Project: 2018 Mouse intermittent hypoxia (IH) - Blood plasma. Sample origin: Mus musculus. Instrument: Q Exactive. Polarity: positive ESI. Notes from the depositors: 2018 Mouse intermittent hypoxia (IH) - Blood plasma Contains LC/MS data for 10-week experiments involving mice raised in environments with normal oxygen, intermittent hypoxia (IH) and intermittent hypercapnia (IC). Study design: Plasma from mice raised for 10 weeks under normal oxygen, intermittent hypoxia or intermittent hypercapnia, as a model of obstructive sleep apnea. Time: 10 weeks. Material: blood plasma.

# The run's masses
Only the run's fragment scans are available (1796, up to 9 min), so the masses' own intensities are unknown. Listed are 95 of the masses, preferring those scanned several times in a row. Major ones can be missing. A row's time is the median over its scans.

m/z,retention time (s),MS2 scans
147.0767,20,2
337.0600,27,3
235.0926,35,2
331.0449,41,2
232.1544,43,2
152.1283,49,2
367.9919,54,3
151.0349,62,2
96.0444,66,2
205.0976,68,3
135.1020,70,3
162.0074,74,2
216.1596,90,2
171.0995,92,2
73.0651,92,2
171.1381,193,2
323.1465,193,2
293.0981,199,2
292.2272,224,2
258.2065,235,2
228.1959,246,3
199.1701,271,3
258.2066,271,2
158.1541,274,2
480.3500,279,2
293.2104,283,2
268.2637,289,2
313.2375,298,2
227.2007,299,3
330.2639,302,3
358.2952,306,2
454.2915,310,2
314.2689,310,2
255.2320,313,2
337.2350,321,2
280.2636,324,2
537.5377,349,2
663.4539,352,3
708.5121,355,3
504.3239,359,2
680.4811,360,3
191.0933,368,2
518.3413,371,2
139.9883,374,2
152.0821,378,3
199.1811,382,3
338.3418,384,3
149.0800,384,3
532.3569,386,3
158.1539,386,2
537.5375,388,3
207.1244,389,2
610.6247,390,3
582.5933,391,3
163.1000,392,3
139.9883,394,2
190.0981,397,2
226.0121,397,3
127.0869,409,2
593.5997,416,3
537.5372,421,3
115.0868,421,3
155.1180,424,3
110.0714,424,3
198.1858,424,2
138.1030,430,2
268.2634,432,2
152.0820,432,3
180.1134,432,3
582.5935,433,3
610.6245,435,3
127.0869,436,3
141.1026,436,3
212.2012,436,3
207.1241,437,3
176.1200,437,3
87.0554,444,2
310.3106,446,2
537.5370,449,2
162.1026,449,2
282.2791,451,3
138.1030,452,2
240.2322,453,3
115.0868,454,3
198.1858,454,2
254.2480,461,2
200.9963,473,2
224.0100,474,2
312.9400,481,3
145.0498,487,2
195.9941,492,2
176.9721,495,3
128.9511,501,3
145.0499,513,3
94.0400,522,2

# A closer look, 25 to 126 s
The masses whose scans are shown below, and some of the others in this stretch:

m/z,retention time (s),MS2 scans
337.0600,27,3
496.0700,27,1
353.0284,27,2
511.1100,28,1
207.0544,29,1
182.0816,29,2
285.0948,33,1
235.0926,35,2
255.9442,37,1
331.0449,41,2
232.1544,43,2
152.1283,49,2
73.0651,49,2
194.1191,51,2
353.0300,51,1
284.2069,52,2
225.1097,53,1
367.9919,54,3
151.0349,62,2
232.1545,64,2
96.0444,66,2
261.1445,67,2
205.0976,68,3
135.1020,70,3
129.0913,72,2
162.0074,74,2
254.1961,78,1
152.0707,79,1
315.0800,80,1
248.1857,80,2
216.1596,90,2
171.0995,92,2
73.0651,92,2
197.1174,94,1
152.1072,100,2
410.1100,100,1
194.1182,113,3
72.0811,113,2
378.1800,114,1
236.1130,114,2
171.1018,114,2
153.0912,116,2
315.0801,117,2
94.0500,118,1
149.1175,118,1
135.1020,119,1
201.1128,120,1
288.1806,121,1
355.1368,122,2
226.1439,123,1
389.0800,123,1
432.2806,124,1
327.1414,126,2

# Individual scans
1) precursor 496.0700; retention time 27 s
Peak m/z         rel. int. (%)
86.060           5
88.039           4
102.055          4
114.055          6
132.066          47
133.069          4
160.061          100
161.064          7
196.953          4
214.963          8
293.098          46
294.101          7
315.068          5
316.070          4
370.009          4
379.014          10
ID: Low-mass fragments fit 160.061 C6H10NO4+, 132.066 C5H10NO3+, 114.055 C5H8NO2+, 86.060 C4H8NO+. No confident formula. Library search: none.

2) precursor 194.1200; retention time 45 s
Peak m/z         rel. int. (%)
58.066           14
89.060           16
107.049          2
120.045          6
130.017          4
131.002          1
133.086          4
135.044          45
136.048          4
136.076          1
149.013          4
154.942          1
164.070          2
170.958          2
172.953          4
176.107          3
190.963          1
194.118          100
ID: Likely formula C11H15NO2 ([M+H]+, ion C11H16NO2+). Confidence 0.80.
Chance of each structure for C11H15NO2 [M+H]+:
  0.20 Butyl 4-aminobenzoate, CCCCOC(=O)c1ccc(N)cc1
  0.04 pentyl pyridine-4-carboxylate, CCCCCOC(=O)c1ccncc1
  0.76 not listed
Peaks:
  m/z 58.066 C3H8N+
  m/z 107.049 C7H7O+ (loss of C4H9NO)
  m/z 120.045 C7H6NO+ (loss of C4H10O)
  m/z 135.044 C8H7O2+ (loss of C3H9N)
  m/z 176.107 C11H14NO+ (loss of H2O)
  m/z 194.118 precursor

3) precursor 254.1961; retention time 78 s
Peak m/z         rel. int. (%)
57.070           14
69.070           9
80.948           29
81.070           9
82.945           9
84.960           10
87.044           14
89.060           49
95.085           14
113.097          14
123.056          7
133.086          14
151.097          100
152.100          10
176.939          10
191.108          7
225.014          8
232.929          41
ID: Low-mass fragments fit 151.097 C6H15O4+, 123.056 C6H7N2O+, 57.070 C4H9+. No confident formula. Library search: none.

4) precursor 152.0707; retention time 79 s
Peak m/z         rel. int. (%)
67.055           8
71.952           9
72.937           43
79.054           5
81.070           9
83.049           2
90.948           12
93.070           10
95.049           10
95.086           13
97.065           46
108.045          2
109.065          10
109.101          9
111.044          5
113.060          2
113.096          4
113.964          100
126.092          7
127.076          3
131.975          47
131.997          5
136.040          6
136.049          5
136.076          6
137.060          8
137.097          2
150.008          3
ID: Ion formula probably C8H10NO2+. Much of the strong signal is not assigned to this ion.

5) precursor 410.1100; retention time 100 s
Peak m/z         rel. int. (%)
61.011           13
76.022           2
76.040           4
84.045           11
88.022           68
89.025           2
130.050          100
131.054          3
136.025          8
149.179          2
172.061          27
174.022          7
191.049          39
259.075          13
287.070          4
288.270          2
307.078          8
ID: Low-mass fragments fit 130.050 C5H8NO3+, 84.045 C4H6NO+. Candidate ion formulas, none certain: C19H24NO5S2+ 0.34. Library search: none.

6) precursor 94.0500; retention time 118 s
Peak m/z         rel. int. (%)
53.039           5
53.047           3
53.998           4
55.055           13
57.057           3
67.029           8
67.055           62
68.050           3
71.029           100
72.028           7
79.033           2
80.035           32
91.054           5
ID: No confident formula. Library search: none.

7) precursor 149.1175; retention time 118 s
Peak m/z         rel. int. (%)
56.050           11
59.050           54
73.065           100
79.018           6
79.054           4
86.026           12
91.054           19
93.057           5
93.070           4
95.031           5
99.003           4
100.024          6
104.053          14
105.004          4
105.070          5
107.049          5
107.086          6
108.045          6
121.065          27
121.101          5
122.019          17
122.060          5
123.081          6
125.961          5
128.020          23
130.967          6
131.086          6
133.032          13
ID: Likely formula C7H16O3 ([M+H]+, ion C7H17O3+). Confidence 0.93. Class: Organooxygen compounds.
Peaks:
  m/z 59.050 C3H7O+ (loss of C4H10O2)
  m/z 73.065 C4H9O+ (loss of C3H8O2)
  m/z 79.054 C6H7+

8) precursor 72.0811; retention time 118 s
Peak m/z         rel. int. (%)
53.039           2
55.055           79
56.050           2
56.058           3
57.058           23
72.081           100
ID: Ion formula probably C4H10N+. Confidence 0.87.
Peaks:
  m/z 55.055 C4H7+ (loss of NH3)
  m/z 72.081 precursor

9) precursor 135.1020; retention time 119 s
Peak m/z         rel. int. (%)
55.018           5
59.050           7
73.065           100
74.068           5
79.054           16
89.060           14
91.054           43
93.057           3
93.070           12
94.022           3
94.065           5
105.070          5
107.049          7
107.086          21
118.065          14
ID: Neutral losses: C2H6O to 89.060. Low-mass fragments fit 89.060 C4H9O2+, 73.065 C4H9O+, 59.050 C3H7O+. No confident formula. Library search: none.

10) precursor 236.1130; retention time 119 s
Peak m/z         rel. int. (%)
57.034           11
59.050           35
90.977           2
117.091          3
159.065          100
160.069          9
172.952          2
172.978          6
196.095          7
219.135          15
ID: Likely formula C9H14O6 ([M+NH4]+, ion C9H18NO6+). Confidence 0.97.
Chance of each structure for C9H14O6 [M+NH4]+:
  0.24 1,1-diacetyloxypropan-2-yl acetate, CC(=O)OC(C)C(OC(C)=O)OC(C)=O
  0.21 triacetin, CC(=O)OCC(COC(C)=O)OC(C)=O
  0.05 3,3-diacetyloxypropyl acetate, CC(=O)OCCC(OC(C)=O)OC(C)=O
  0.50 not listed
Peaks:
  m/z 57.034 C3H5O+
  m/z 59.050 C3H7O+
  m/z 159.065 C7H11O4+ (loss of C2H7NO2)

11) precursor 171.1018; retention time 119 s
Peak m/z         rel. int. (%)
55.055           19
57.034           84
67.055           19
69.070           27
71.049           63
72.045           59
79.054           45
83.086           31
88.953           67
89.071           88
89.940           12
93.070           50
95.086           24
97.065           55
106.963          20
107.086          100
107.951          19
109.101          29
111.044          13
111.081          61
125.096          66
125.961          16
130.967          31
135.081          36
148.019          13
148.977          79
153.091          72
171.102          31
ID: Likely formula C9H14O3 ([M+H]+, ion C9H15O3+). Confidence 0.95.
Peaks:
  m/z 55.055 C4H7+
  m/z 57.034 C3H5O+
  m/z 67.055 C5H7+
  m/z 69.070 C5H9+
  m/z 71.049 C4H7O+
  m/z 79.054 C6H7+ (loss of C3H8O3)
  m/z 83.086 C6H11+ (loss of C3H4O3)
  m/z 93.070 C7H9+ (loss of C2H6O3)
  m/z 95.086 C7H11+ (loss of C2H4O3)
  m/z 97.065 C6H9O+ (loss of C3H6O2)
  m/z 107.086 C8H11+ (loss of CH2O2 + H2O)
  m/z 109.101 C8H13+ (loss of CH2O3)
  m/z 111.044 C6H7O2+ (loss of C3H8O)
  m/z 111.081 C7H11O+ (loss of C2H4O2)
  m/z 125.096 C8H13O+ (loss of CH2O2)
  m/z 135.081 C9H11O+ (loss of 2 H2O)
  m/z 153.091 C9H13O2+ (loss of H2O)
  m/z 171.102 precursor

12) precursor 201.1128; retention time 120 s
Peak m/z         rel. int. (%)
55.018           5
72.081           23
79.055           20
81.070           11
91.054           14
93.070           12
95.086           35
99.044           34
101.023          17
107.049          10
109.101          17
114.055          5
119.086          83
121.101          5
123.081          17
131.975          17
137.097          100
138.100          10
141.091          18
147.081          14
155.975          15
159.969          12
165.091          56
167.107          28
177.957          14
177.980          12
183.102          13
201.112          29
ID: Likely formula C10H16O4 ([M+H]+, ion C10H17O4+). Confidence 0.81.
Peaks:
  m/z 55.018 C3H3O+
  m/z 79.055 C6H7+
  m/z 81.070 C6H9+
  m/z 91.054 C7H7+
  m/z 93.070 C7H9+
  m/z 95.086 C7H11+
  m/z 99.044 C5H7O2+
  m/z 101.023 C4H5O3+
  m/z 107.049 C7H7O+
  m/z 109.101 C8H13+ (loss of C2H4O4)
  m/z 119.086 C9H11+
  m/z 121.101 C9H13+ (loss of CH4O4)
  m/z 123.081 C8H11O+ (loss of C2H6O3)
  m/z 137.097 C9H13O+ (loss of CH2O2 + H2O)
  m/z 141.091 C8H13O2+ (loss of C2H4O2)
  m/z 147.081 C10H11O+ (loss of 3 H2O)
  m/z 165.091 C10H13O2+ (loss of 2 H2O)
  m/z 183.102 C10H15O3+ (loss of H2O)
  m/z 201.112 precursor

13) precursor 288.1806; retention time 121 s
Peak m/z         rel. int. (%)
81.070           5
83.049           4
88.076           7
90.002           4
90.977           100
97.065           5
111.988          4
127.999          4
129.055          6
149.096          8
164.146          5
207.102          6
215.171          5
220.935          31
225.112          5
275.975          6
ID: Low-mass fragments fit 129.055 C6H9O3+, 88.076 C4H10NO+, 81.070 C6H9+. No confident formula. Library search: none.

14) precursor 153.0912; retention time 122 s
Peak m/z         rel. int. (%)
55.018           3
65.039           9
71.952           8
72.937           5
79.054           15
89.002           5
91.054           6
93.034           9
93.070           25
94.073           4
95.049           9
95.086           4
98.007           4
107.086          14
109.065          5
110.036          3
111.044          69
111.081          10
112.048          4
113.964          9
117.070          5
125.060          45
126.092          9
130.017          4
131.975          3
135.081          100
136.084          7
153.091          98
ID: Comes out with scan 11, and together they fit one molecule, C9H14O3, as [M+H]+ there and [M+H-H2O]+ here. So this ion is probably C9H13O2+.
Peaks:
  m/z 65.039 C5H5+ (loss of C4H8O2)
  m/z 79.054 C6H7+ (loss of C3H6O2)
  m/z 91.054 C7H7+ (loss of C2H6O2)
  m/z 93.034 C6H5O+ (loss of C3H8O)
  m/z 93.070 C7H9+ (loss of C2H4O2)
  m/z 95.049 C6H7O+ (loss of C3H6O)
  m/z 107.086 C8H11+ (loss of CH2O2)
  m/z 109.065 C7H9O+ (loss of C2H4O)
  m/z 111.044 C6H7O2+ (loss of C3H6)
  m/z 111.081 C7H11O+ (loss of C2H2O)
  m/z 117.070 C9H9+ (loss of 2 H2O)
  m/z 125.060 C7H9O2+ (loss of C2H4)
  m/z 135.081 C9H11O+ (loss of H2O)
  m/z 153.091 precursor

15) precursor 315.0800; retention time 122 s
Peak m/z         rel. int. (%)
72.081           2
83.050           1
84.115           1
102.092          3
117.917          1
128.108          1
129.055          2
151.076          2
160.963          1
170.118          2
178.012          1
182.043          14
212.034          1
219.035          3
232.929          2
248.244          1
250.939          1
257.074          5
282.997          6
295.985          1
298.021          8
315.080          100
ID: [M+Na]+ of C10H16N2O8, probably EDTA, O=C(O)CN(CCN(CC(=O)O)CC(=O)O)CC(=O)O. Confidence 0.84.
Chance of each structure for C10H16N2O8 [M+Na]+:
  0.84 EDTA, O=C(O)CN(CCN(CC(=O)O)CC(=O)O)CC(=O)O
  0.16 not listed
Peaks:
  m/z 72.081 C4H10N+
  m/z 83.050 C5H7O+
  m/z 102.092 C5H12NO+
  m/z 128.108 C7H14NO+
  m/z 129.055 C6H9O3+
  m/z 151.076 C9H11O2+
  m/z 178.012 C6H5NNaO4+
  m/z 182.043 C6H9NNaO4+
  m/z 257.074 C8H14N2NaO6+ (loss of C2H2O2)
  m/z 315.080 precursor

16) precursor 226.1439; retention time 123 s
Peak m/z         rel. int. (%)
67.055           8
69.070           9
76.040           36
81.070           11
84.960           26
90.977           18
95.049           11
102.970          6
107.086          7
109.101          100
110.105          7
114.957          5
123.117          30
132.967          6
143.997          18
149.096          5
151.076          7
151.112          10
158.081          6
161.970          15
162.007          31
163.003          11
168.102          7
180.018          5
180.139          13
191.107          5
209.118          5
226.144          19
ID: Likely formula C12H19NO3 ([M+H]+, ion C12H20NO3+). Confidence 0.73. Class: Carboxylic acids and derivatives.
Peaks:
  m/z 67.055 C5H7+
  m/z 69.070 C5H9+
  m/z 76.040 C2H6NO2+
  m/z 81.070 C6H9+
  m/z 95.049 C6H7O+
  m/z 107.086 C8H11+
  m/z 109.101 C8H13+
  m/z 123.117 C9H15+
  m/z 149.096 C10H13O+ (loss of C2H7NO2)
  m/z 151.076 C9H11O2+ (loss of C3H9NO)
  m/z 151.112 C10H15O+ (loss of C2H5NO2)
  m/z 158.081 C7H12NO3+ (loss of C5H8)
  m/z 168.102 C9H14NO2+ (loss of C3H6O)
  m/z 180.139 C11H18NO+ (loss of CH2O2)
  m/z 191.107 C12H15O2+ (loss of H2O + NH3)
  m/z 209.118 C12H17O3+ (loss of NH3)
  m/z 226.144 precursor

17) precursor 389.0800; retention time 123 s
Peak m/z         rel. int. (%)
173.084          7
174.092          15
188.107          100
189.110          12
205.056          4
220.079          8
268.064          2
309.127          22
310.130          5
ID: Candidate ion formulas, none certain: C18H17N2O6S+ 0.36. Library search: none.

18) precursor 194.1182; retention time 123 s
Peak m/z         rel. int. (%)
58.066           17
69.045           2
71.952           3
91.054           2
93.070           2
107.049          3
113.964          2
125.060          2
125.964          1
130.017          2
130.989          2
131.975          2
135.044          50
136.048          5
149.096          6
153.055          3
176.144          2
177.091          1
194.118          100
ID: Likely formula C11H16NO2 ([M]+, ion C11H16NO2+). Confidence 0.83.
Chance of each structure for C11H16NO2 [M]+:
  0.53 (4-carboxyphenyl)methyl-trimethylazanium, C[N+](C)(C)Cc1ccc(C(=O)O)cc1
  0.06 (3-carboxyphenyl)methyl-trimethylazanium, C[N+](C)(C)Cc1cccc(C(=O)O)c1
  0.41 not listed
Peaks:
  m/z 58.066 C3H8N+
  m/z 107.049 C7H7O+ (loss of C4H9NO)
  m/z 135.044 C8H7O2+ (loss of C3H9N)
  m/z 149.096 C10H13O+ (loss of CH3NO)
  m/z 194.118 precursor

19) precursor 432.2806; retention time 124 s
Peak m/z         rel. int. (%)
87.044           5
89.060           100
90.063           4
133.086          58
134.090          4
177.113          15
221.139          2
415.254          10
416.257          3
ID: [M+NH4]+ of C18H38O10, probably Nonaethylene glycol, OCCOCCOCCOCCOCCOCCOCCOCCOCCO. Confidence 0.88. Class: Organooxygen compounds.
Chance of each structure for C18H38O10 [M+NH4]+:
  0.88 Nonaethylene glycol, OCCOCCOCCOCCOCCOCCOCCOCCOCCO
  0.12 not listed
Peaks:
  m/z 87.044 C4H7O2+
  m/z 89.060 C4H9O2+
  m/z 133.086 C6H13O3+
  m/z 177.113 C8H17O4+
  m/z 415.254 C18H39O10+ (loss of NH3)

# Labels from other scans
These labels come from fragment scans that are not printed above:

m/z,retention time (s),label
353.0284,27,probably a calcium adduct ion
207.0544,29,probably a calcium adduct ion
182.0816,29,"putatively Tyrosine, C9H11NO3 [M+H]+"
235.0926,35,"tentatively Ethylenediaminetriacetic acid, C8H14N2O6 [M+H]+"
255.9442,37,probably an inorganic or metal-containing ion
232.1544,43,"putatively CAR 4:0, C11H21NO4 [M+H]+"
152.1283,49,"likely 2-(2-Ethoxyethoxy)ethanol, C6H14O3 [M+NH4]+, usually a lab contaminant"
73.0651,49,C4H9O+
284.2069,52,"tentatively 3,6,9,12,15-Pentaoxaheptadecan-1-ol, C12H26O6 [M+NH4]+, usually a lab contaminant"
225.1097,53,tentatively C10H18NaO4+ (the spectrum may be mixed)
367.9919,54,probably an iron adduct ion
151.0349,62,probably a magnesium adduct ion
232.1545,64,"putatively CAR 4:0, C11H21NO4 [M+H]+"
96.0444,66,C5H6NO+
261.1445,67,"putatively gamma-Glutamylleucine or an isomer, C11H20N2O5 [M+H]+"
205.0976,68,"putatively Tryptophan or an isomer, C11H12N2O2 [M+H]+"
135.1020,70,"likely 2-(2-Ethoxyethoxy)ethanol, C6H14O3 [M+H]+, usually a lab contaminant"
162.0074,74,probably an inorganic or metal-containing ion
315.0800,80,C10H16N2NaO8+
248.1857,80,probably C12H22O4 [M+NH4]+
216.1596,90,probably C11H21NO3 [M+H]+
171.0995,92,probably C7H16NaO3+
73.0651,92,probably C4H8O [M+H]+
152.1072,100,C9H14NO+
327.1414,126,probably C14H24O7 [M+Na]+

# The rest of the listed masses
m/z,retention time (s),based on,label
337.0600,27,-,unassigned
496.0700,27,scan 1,unassigned
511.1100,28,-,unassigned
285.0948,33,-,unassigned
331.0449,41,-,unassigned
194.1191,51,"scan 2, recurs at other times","probably C11H15NO2 [M+H]+ (perhaps background, or a peak's tail)"
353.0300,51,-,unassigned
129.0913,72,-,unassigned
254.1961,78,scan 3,unassigned
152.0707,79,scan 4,tentatively C8H10NO2+ (the spectrum may be mixed)
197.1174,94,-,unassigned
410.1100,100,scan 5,unassigned
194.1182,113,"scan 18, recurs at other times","probably C11H16NO2 [M]+ (perhaps background, or a peak's tail)"
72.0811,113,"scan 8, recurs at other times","tentatively C4H10N+ (perhaps background, or a peak's tail)"
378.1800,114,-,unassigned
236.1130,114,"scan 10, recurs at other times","probably C9H14O6 [M+NH4]+ (perhaps background, or a peak's tail)"
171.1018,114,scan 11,probably C9H14O3 [M+H]+
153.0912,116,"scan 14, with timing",probably [M+H-H2O]+ of the molecule that gives 171.1018 (C9H14O3)
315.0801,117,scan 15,"likely EDTA, C10H16N2O8 [M+Na]+, usually a lab contaminant"
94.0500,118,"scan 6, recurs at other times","unassigned (perhaps background, or a peak's tail)"
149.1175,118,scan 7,probably C7H16O3 [M+H]+
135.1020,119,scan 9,unassigned
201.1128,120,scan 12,probably C10H16O4 [M+H]+
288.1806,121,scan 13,unassigned
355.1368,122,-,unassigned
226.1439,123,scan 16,probably C12H19NO3 [M+H]+
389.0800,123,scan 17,unassigned
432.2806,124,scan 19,"likely Nonaethylene glycol, C18H38O10 [M+NH4]+, usually a lab contaminant"

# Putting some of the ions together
- At 114 s, 2 masses probably come from one molecule, C9H14O3: 171.1018 [M+H]+ and 153.0912 [M+H-H2O]+.